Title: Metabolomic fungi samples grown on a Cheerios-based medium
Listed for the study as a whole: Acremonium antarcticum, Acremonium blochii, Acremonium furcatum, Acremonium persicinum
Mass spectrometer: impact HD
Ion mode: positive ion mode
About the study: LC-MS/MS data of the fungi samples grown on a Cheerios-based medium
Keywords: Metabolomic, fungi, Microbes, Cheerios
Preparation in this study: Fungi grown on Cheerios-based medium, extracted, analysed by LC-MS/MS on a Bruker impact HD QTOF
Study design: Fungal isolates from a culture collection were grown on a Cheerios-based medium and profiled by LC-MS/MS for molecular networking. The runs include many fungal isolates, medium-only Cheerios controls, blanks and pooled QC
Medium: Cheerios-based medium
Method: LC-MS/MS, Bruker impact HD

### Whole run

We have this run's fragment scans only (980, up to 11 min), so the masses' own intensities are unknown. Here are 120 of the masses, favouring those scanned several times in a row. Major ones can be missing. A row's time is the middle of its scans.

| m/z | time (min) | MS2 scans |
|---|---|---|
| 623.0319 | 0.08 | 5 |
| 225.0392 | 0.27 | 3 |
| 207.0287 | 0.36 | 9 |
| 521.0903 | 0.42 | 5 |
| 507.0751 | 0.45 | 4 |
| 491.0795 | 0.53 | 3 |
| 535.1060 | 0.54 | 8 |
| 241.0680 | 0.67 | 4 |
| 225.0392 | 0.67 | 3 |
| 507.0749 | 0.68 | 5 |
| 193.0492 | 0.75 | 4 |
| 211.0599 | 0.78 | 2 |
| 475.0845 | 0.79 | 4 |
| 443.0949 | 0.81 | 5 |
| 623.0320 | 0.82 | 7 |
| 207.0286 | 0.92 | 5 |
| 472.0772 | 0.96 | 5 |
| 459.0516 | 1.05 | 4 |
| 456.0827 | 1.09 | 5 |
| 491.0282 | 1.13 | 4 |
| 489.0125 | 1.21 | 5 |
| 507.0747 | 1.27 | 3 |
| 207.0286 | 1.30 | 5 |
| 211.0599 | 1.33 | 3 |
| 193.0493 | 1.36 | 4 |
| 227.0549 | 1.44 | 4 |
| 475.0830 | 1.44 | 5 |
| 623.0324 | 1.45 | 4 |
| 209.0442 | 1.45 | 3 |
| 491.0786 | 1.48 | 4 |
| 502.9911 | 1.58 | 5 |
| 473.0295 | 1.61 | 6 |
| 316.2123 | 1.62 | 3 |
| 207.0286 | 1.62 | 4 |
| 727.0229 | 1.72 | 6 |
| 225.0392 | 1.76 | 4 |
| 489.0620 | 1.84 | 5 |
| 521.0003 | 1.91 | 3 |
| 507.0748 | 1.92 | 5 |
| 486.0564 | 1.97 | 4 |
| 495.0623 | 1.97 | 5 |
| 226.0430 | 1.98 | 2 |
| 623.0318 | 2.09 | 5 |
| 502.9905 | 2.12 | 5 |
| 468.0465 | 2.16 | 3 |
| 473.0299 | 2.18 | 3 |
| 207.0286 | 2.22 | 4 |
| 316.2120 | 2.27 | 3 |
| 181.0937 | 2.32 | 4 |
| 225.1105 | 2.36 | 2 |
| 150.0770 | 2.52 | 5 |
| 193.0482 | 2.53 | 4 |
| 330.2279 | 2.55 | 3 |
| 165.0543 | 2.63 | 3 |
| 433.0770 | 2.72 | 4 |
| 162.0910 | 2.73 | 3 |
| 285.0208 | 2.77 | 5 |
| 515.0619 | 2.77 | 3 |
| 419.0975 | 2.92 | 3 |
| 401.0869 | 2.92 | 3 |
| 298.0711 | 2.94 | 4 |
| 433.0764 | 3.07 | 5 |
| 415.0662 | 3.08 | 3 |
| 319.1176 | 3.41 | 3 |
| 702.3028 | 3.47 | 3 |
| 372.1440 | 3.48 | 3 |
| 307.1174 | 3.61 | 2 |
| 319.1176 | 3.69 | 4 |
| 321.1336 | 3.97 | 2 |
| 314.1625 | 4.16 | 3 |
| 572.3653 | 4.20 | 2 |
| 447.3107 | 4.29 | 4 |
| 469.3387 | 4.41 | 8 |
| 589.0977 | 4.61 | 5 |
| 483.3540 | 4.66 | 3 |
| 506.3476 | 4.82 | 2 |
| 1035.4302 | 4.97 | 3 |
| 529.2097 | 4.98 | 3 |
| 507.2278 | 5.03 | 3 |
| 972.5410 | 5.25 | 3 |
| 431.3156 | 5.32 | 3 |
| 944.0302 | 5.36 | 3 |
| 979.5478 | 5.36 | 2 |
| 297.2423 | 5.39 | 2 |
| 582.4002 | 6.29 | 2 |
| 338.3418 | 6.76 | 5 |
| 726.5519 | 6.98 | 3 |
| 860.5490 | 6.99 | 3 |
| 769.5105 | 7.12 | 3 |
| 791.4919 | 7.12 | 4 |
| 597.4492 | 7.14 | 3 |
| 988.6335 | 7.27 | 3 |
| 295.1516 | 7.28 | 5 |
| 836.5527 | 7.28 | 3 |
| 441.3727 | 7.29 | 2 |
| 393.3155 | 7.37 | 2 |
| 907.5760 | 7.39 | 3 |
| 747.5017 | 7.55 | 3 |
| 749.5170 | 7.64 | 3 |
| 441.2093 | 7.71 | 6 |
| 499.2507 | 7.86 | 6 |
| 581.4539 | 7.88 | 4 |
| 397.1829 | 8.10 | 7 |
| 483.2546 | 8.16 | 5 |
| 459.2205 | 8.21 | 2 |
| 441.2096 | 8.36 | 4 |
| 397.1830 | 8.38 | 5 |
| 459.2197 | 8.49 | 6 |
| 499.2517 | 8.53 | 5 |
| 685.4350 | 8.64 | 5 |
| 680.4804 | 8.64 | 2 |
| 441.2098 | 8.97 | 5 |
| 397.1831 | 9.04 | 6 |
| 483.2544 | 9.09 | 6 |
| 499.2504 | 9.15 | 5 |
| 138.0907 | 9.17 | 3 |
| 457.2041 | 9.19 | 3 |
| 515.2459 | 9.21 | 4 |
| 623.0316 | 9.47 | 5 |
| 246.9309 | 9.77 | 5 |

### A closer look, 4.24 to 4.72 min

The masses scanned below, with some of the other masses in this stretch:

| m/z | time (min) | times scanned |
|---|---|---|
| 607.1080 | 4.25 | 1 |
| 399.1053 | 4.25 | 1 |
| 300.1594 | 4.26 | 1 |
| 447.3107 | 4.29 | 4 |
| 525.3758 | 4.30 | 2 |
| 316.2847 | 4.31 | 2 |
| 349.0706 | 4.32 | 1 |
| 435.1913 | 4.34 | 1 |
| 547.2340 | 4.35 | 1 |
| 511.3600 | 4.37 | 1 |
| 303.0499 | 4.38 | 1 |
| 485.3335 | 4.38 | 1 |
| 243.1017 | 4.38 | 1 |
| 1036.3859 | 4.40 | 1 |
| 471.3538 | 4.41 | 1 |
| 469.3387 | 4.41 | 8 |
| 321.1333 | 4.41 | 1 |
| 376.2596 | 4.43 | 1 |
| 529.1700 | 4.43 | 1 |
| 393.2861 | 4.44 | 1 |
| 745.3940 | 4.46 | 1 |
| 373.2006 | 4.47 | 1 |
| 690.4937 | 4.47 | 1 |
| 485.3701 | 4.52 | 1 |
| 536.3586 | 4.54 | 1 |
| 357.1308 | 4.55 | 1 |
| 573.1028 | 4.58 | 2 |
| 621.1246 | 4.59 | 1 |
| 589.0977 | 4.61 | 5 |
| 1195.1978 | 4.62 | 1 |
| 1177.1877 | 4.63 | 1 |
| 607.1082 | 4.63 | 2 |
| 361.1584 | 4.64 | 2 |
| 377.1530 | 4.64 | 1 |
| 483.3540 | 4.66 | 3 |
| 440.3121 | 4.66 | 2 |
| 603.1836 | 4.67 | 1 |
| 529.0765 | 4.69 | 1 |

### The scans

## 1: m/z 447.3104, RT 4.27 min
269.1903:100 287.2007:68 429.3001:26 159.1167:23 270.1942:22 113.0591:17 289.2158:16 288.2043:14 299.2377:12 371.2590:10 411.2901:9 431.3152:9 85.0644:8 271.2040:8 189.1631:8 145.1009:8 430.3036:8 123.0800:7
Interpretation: C27H43O5+; most likely C27H42O5 as [M+H]+. No structure assigned.

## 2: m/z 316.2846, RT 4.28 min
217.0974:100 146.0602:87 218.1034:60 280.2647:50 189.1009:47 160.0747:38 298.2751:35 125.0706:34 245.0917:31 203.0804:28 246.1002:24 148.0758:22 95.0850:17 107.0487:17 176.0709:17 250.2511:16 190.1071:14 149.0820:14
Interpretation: Best ion formula, uncertain: C18H38NO3+. A better scan would help confirm this. Much of the strong signal is not assigned to this ion.

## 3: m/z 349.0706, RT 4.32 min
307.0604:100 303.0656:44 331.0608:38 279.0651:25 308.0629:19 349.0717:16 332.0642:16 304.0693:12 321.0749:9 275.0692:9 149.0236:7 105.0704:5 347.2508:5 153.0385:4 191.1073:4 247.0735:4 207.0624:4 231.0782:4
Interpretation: C20H13O6+; most likely C20H12O6 as [M+H]+. No structure assigned.

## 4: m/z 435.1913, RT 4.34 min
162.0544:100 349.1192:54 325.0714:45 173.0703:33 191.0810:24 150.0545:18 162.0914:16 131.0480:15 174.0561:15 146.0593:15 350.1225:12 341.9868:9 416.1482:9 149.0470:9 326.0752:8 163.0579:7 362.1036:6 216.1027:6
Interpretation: Ion formula C25H27N2O5+; adduct and structure open. Likely class: Carboxylic acids and derivatives.
Assigned peaks:
- m/z 191.0810 C10H11N2O2+
- m/z 173.0703 C10H9N2O+
- m/z 162.0914 C10H12NO+
- m/z 162.0544 C9H8NO2+
- m/z 150.0545 C8H8NO2+
- m/z 146.0593 C9H8NO+
- m/z 131.0480 C9H7O+

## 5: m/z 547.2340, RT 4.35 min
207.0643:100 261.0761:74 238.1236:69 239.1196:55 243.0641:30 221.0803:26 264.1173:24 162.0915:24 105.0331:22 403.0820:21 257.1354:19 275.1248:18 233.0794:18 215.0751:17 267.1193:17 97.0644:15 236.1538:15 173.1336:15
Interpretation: Small ions: 97.0644 C6H9O+. No formula scored well. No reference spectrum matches.

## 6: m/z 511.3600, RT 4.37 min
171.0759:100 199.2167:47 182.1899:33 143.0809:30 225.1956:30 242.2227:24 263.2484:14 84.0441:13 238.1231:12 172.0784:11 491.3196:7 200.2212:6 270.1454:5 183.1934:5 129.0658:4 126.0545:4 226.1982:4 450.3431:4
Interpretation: Small ions: 171.0759 C7H11N2O3+, 143.0809 C6H11N2O2+, 84.0441 C4H6NO+. No formula scored well. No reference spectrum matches.

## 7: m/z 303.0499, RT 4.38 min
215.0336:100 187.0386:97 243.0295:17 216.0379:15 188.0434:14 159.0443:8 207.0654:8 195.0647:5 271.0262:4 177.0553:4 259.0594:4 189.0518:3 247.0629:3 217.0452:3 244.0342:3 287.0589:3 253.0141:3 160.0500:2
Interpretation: Ion formula C15H11O7+; adduct and structure open.
Assigned peaks:
- m/z 215.0336 C12H7O4+
- m/z 187.0386 C11H7O3+
- m/z 159.0443 C10H7O2+

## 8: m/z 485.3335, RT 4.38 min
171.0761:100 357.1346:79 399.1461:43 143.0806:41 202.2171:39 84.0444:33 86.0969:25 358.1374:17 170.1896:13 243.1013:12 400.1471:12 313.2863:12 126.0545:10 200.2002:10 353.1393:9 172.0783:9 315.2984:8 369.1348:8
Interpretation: Small ions: 171.0761 C7H11N2O3+, 170.1896 C11H24N+, 143.0806 C6H11N2O2+, 126.0545 C6H8NO2+, 84.0444 C4H6NO+. Commonly read as 84.0444 (glutamate or glutamine fragment), though other structures fit. No formula scored well. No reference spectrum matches.

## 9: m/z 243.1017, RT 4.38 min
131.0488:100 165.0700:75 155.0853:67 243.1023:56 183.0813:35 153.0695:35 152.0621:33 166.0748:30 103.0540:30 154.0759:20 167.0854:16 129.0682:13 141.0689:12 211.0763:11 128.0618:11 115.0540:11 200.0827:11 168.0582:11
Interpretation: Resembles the [M+H]+ spectrum of Desmethoxyyangonin (COc1cc(C=Cc2ccccc2)oc(=O)c1, m/z 229.0859); the precursor differs by +CH2. Formula C15H14O3, [M+H]+. Treat the relationship as a lead only.
Assigned peaks:
- m/z 243.1023 C15H15O3+ (precursor)
- m/z 200.0827 C13H12O2+•
- m/z 167.0854 C13H11+
- m/z 165.0700 C13H9+
- m/z 155.0853 C12H11+
- m/z 153.0695 C12H9+
- m/z 152.0621 C12H8+•
- m/z 141.0689 C11H9+
- m/z 131.0488 C9H7O+
- m/z 128.0618 C10H8+•
- m/z 115.0540 C9H7+
- m/z 103.0540 C8H7+

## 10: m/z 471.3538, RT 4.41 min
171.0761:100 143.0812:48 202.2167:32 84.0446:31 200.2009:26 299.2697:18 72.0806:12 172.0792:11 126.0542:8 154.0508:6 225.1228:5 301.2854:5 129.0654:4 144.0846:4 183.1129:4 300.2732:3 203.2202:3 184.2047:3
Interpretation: Small ions: 171.0761 C7H11N2O3+, 143.0812 C6H11N2O2+, 126.0542 C6H8NO2+, 84.0446 C4H6NO+, 72.0806 C4H10N+. Commonly read as 84.0446 (glutamate or glutamine fragment), though other structures fit. Ranked ion formulas (unconfirmed): C24H47N4O5+, score 0.49. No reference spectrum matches.

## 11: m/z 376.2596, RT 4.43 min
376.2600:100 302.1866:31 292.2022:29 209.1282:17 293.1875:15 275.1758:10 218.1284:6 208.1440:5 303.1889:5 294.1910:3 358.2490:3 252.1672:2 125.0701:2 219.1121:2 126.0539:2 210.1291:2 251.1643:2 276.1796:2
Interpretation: Ion formula C21H34N3O3+; adduct and structure open. Likely class: Benzene and substituted derivatives.
Assigned peaks:
- m/z 376.2600 C21H34N3O3+ (precursor)
- m/z 358.2490 C21H32N3O2+
- m/z 302.1866 C19H26O3+•
- m/z 293.1875 C19H23N3+•
- m/z 292.2022 C18H28O3+•
- m/z 251.1643 C15H23O3+
- m/z 219.1121 C12H15N2O2+
- m/z 218.1284 C12H16N3O+
- m/z 209.1282 C11H17N2O2+
- m/z 208.1440 C11H18N3O+
- m/z 126.0539 C6H8NO2+
- m/z 125.0701 C6H9N2O+

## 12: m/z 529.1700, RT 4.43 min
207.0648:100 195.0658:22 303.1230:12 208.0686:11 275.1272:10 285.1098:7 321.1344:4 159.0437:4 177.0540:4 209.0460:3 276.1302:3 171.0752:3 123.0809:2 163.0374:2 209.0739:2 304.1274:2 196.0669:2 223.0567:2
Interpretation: C27H29O11+; most likely C27H28O11 as [M+H]+. No structure assigned. Another ion of the same compound would help confirm this.
Assigned peaks:
- m/z 275.1272 C16H19O4+
- m/z 207.0648 C11H11O4+
- m/z 159.0437 C10H7O2+

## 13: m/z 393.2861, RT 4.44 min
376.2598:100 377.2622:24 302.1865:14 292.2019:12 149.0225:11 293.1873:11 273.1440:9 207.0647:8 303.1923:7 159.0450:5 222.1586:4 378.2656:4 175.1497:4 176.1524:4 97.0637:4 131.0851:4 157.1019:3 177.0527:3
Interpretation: Ion formula C21H37N4O3+; adduct and structure open.

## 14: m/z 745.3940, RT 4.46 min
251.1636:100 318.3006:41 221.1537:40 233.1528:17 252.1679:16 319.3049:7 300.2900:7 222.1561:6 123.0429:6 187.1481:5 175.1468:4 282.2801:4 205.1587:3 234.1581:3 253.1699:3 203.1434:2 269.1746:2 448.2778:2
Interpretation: C44H57O10+; most likely C22H28O5 as [2M+H]+. No structure assigned. Another ion of the same compound would help confirm this.
Assigned peaks:
- m/z 251.1636 C15H23O3+
- m/z 233.1528 C15H21O2+
- m/z 221.1537 C14H21O2+
- m/z 187.1481 C14H19+
- m/z 175.1468 C13H19+
- m/z 123.0429 C7H7O2+

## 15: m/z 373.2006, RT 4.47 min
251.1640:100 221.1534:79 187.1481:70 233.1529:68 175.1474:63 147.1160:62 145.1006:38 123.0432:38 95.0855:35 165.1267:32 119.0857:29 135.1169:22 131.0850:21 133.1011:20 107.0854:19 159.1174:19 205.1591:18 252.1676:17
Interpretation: Elutes with scan 14, and the two masses fit one molecule, C22H28O5, as [2M+H]+ there and [M+H]+ here. That would make the ion C22H29O5+.
Assigned peaks:
- m/z 251.1640 C15H23O3+
- m/z 233.1529 C15H21O2+
- m/z 221.1534 C14H21O2+
- m/z 187.1481 C14H19+
- m/z 175.1474 C13H19+
- m/z 165.1267 C11H17O+
- m/z 159.1174 C12H15+
- m/z 147.1160 C11H15+
- m/z 145.1006 C11H13+
- m/z 135.1169 C10H15+
- m/z 133.1011 C10H13+
- m/z 131.0850 C10H11+
- m/z 123.0432 C7H7O2+
- m/z 119.0857 C9H11+
- m/z 107.0854 C8H11+
- m/z 95.0855 C7H11+

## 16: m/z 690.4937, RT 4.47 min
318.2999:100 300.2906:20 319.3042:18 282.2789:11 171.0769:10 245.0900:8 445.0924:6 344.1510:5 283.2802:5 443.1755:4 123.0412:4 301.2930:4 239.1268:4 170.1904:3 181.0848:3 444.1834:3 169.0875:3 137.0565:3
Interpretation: Best ion formula, uncertain: C40H68NO8+.
Assigned peaks:
- m/z 318.2999 C18H40NO3+
- m/z 282.2789 C18H36NO+

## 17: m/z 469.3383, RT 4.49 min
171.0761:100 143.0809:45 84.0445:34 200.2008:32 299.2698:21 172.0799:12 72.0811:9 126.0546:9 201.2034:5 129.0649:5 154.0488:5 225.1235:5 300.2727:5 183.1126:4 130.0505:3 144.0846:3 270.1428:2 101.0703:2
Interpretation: Best ion formula, uncertain: C24H45N4O5+. A better scan would help confirm this.
Assigned peaks:
- m/z 225.1235 C11H17N2O3+
- m/z 200.2008 C12H26NO+
- m/z 171.0761 C7H11N2O3+
- m/z 154.0488 C7H8NO3+
- m/z 143.0809 C6H11N2O2+
- m/z 129.0649 C5H9N2O2+
- m/z 126.0546 C6H8NO2+
- m/z 84.0445 C4H6NO+
- m/z 72.0811 C4H10N+

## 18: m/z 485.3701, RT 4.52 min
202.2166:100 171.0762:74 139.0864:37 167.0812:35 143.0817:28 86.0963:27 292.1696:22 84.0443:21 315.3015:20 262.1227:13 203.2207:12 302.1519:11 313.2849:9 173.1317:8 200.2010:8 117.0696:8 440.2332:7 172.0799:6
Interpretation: Small ions: 173.1317 C13H17+, 171.0762 C7H11N2O3+, 167.0812 C8H11N2O2+, 139.0864 C7H11N2O+, 117.0696 C9H9+, 86.0963 C5H12N+, 84.0443 C4H6NO+. Commonly read as 86.0963 (leucine or isoleucine immonium), 84.0443 (glutamate or glutamine fragment), though other structures fit. Ranked ion formulas (unconfirmed): C25H49N4O5+, score 0.20; C23H54N2O6P+, score 0.10. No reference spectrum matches.

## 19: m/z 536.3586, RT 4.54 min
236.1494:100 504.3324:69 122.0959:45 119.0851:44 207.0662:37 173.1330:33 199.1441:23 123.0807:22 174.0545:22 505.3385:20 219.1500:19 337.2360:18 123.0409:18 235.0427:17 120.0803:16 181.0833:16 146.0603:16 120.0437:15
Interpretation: Best ion formula, uncertain: C30H50NO7+.

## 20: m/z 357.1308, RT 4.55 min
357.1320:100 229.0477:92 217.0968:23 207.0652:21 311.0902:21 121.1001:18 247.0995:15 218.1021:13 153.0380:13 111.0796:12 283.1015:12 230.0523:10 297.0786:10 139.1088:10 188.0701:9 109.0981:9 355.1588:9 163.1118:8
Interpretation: C18H22NaO6+; most likely C18H22O6 as [M+Na]+. No structure assigned.

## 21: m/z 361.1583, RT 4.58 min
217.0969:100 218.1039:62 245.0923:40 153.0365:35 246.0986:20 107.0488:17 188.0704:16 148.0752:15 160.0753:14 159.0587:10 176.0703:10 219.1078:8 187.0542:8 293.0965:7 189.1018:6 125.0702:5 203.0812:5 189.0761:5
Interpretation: Level 2: Fusaperazine E | C19H24N2O3S | [M+H]+ | CSC1C(=O)N(C)C(=Cc2ccc(OCC=C(C)C)cc2)C(=O)N1C. Compound class: Organic acids and derivatives > Carboxylic acids and derivatives.
Assigned peaks:
- m/z 246.0986 C13H14N2O3+•
- m/z 245.0923 C13H13N2O3+
- m/z 218.1039 C12H14N2O2+•
- m/z 217.0969 C12H13N2O2+
- m/z 189.1018 C11H13N2O+
- m/z 188.0704 C11H10NO2+
- m/z 176.0703 C10H10NO2+
- m/z 160.0753 C10H10NO+
- m/z 159.0587 C6H11N2OS+
- m/z 153.0365 C8H9OS+
- m/z 148.0752 C9H10NO+
- m/z 125.0702 C6H9N2O+
- m/z 107.0488 C7H7O+

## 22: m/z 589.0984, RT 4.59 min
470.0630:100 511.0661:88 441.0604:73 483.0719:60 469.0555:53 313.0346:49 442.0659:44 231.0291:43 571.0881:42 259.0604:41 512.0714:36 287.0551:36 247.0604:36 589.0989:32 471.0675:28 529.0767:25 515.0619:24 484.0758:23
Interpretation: Ion formula C30H21O13+; adduct and structure open. Likely class: Naphthopyrans.
Assigned peaks:
- m/z 589.0989 C30H21O13+ (precursor)
- m/z 529.0767 C28H17O11+
- m/z 511.0661 C28H15O10+
- m/z 470.0630 C26H14O9+•
- m/z 442.0659 C25H14O8+•
- m/z 441.0604 C25H13O8+
- m/z 287.0551 C15H11O6+
- m/z 247.0604 C13H11O5+
- m/z 231.0291 C12H7O5+

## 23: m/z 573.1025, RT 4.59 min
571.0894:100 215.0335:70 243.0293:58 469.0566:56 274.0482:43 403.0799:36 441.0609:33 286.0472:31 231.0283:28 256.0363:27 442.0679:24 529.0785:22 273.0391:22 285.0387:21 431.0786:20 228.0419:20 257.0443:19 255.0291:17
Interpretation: Best ion formula, uncertain: C30H21O12+.

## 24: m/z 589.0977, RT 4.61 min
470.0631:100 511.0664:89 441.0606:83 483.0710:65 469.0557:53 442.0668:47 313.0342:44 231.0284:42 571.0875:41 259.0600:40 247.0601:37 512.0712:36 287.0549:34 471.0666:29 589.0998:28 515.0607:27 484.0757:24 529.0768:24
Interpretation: Ion formula C30H21O13+; adduct and structure open. Likely class: Naphthopyrans.
Assigned peaks:
- m/z 589.0998 C30H21O13+ (precursor)
- m/z 571.0875 C30H19O12+
- m/z 529.0768 C28H17O11+
- m/z 515.0607 C27H15O11+
- m/z 483.0710 C27H15O9+
- m/z 470.0631 C26H14O9+•
- m/z 442.0668 C25H14O8+•
- m/z 441.0606 C25H13O8+
- m/z 313.0342 C16H9O7+
- m/z 287.0549 C15H11O6+
- m/z 259.0600 C14H11O5+
- m/z 247.0601 C13H11O5+
- m/z 231.0284 C12H7O5+

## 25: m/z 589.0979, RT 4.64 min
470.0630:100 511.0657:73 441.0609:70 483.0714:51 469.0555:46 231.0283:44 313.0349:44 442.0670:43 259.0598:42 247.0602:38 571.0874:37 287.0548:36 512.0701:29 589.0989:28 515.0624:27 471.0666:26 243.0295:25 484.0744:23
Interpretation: Ion formula C30H21O13+; adduct and structure open. Likely class: Naphthopyrans.
Assigned peaks:
- m/z 589.0989 C30H21O13+ (precursor)
- m/z 571.0874 C30H19O12+
- m/z 511.0657 C28H15O10+
- m/z 470.0630 C26H14O9+•
- m/z 442.0670 C25H14O8+•
- m/z 287.0548 C15H11O6+
- m/z 259.0598 C14H11O5+
- m/z 247.0602 C13H11O5+
- m/z 231.0283 C12H7O5+

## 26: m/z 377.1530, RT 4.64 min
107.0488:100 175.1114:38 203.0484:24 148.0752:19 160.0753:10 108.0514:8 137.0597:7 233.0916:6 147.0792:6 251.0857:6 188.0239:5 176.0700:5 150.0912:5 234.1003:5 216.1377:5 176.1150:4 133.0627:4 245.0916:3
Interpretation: Small ions: 137.0597 C8H9O2+, 107.0488 C7H7O+. No formula scored well. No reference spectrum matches.

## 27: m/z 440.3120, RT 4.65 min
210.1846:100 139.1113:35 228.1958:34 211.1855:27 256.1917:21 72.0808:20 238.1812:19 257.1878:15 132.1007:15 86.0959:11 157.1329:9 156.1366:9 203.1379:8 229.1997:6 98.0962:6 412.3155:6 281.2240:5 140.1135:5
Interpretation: C23H42N3O5+; most likely C23H41N3O5 as [M+H]+. No structure assigned.
Possible structures for C23H41N3O5 [M+H]+ (probability):
- Beauveriolide VI, CCCCC(C)C1CC(=O)NC(C(C)C)C(=O)NC(C)C(=O)NC(CC(C)C)C(=O)O1 (0.19)
- Beauveriolide V, CCCCC(C)C1CC(=O)NC(C(C)C)C(=O)NC(C)C(=O)NC(C(C)CC)C(=O)O1 (0.13)
- other (0.68)
Assigned peaks:
- m/z 412.3155 C22H42N3O4+
- m/z 228.1958 C13H26NO2+
- m/z 210.1846 C13H24NO+
- m/z 203.1379 C9H19N2O3+
- m/z 157.1329 C8H17N2O+
- m/z 139.1113 C9H15O+
- m/z 132.1007 C6H14NO2+
- m/z 98.0962 C6H12N+
- m/z 86.0959 C5H12N+
- m/z 72.0808 C4H10N+

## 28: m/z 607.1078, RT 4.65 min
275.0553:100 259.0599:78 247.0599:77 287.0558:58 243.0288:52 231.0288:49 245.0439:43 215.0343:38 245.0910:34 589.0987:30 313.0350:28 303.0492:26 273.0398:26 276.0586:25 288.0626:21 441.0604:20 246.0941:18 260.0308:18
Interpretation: Ion formula C30H23O14+; adduct and structure open.

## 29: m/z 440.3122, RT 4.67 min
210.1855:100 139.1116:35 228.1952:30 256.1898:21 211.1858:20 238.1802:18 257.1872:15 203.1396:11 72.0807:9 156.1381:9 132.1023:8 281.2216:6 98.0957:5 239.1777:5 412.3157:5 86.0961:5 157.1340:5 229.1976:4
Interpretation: C23H42N3O5+; most likely C23H41N3O5 as [M+H]+. No structure assigned.
Possible structures for C23H41N3O5 [M+H]+ (probability):
- Beauveriolide VI, CCCCC(C)C1CC(=O)NC(C(C)C)C(=O)NC(C)C(=O)NC(CC(C)C)C(=O)O1 (0.19)
- Beauveriolide V, CCCCC(C)C1CC(=O)NC(C(C)C)C(=O)NC(C)C(=O)NC(C(C)CC)C(=O)O1 (0.13)
- other (0.68)
Assigned peaks:
- m/z 412.3157 C22H42N3O4+
- m/z 281.2216 C16H29N2O2+
- m/z 256.1898 C14H26NO3+
- m/z 238.1802 C14H24NO2+
- m/z 228.1952 C13H26NO2+
- m/z 210.1855 C13H24NO+
- m/z 157.1340 C8H17N2O+
- m/z 156.1381 C9H18NO+
- m/z 139.1116 C9H15O+
- m/z 132.1023 C6H14NO2+
- m/z 98.0957 C6H12N+
- m/z 86.0961 C5H12N+
- m/z 72.0807 C4H10N+

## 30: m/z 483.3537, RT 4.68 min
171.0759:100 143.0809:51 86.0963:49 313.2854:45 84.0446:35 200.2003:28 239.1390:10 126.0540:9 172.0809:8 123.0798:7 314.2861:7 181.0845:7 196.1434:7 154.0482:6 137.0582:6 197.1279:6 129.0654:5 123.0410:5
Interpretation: Best ion formula, uncertain: C25H47N4O5+.
Assigned peaks:
- m/z 239.1390 C12H19N2O3+
- m/z 200.2003 C12H26NO+
- m/z 197.1279 C10H17N2O2+
- m/z 196.1434 C10H18N3O+
- m/z 181.0845 C10H13O3+
- m/z 171.0759 C7H11N2O3+
- m/z 143.0809 C6H11N2O2+
- m/z 129.0654 C5H9N2O2+
- m/z 126.0540 C6H8NO2+
- m/z 123.0798 C8H11O+
- m/z 86.0963 C5H12N+
- m/z 84.0446 C4H6NO+

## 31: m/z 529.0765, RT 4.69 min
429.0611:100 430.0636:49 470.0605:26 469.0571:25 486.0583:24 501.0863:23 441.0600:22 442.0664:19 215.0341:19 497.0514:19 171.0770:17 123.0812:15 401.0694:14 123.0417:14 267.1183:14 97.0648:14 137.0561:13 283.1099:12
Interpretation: Small ions: 97.0648 C6H9O+. No formula scored well. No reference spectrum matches.

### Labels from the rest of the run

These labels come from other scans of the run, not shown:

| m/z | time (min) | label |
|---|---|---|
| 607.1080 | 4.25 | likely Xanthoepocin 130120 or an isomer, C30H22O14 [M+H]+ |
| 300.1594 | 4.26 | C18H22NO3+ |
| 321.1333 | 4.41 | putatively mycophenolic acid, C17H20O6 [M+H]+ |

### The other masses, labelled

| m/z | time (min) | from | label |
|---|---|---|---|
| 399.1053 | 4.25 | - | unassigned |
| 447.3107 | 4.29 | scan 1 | probably C27H42O5 [M+H]+ |
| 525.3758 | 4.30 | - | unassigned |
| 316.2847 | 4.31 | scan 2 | tentatively C18H38NO3+ (the spectrum may be mixed) |
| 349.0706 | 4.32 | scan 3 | probably C20H12O6 [M+H]+ |
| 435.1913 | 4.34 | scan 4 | C25H27N2O5+ |
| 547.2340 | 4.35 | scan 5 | unassigned |
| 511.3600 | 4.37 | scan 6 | unassigned |
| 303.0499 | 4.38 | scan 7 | C15H11O7+ |
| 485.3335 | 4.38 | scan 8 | unassigned |
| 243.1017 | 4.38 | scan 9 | probably C15H14O3 [M+H]+ |
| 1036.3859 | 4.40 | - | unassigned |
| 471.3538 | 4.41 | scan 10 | unassigned |
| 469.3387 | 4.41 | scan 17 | tentatively C24H45N4O5+ |
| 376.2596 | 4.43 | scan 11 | C21H34N3O3+ |
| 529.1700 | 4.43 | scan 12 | probably C27H28O11 [M+H]+ |
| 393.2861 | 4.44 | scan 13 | probably C21H37N4O3+ |
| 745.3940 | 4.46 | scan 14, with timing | probably [2M+H]+ of the molecule that gives 373.2006 (C22H28O5) |
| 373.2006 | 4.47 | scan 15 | probably C22H28O5 [M+H]+ |
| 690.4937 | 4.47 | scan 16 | tentatively C40H68NO8+ |
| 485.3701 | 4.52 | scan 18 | unassigned |
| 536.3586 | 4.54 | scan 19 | tentatively C30H50NO7+ |
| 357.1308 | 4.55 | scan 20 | probably C18H22O6 [M+Na]+ |
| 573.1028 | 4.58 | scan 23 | tentatively C30H21O12+ |
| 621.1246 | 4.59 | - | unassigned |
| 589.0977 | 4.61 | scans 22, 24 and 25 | C30H21O13+ |
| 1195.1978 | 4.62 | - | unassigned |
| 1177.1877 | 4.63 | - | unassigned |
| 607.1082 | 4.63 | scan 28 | probably C30H23O14+ |
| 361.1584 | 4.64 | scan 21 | putatively Fusaperazine E, C19H24N2O3S [M+H]+ |
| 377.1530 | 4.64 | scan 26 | unassigned |
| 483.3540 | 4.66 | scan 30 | tentatively C25H47N4O5+ |
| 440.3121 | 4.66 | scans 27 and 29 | probably C23H41N3O5 [M+H]+ |
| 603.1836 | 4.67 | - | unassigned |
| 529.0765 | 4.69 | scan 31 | unassigned |

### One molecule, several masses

- At 4.47 min, 2 masses probably come from one molecule, C22H28O5: 373.2006 [M+H]+ and 745.3940 [2M+H]+.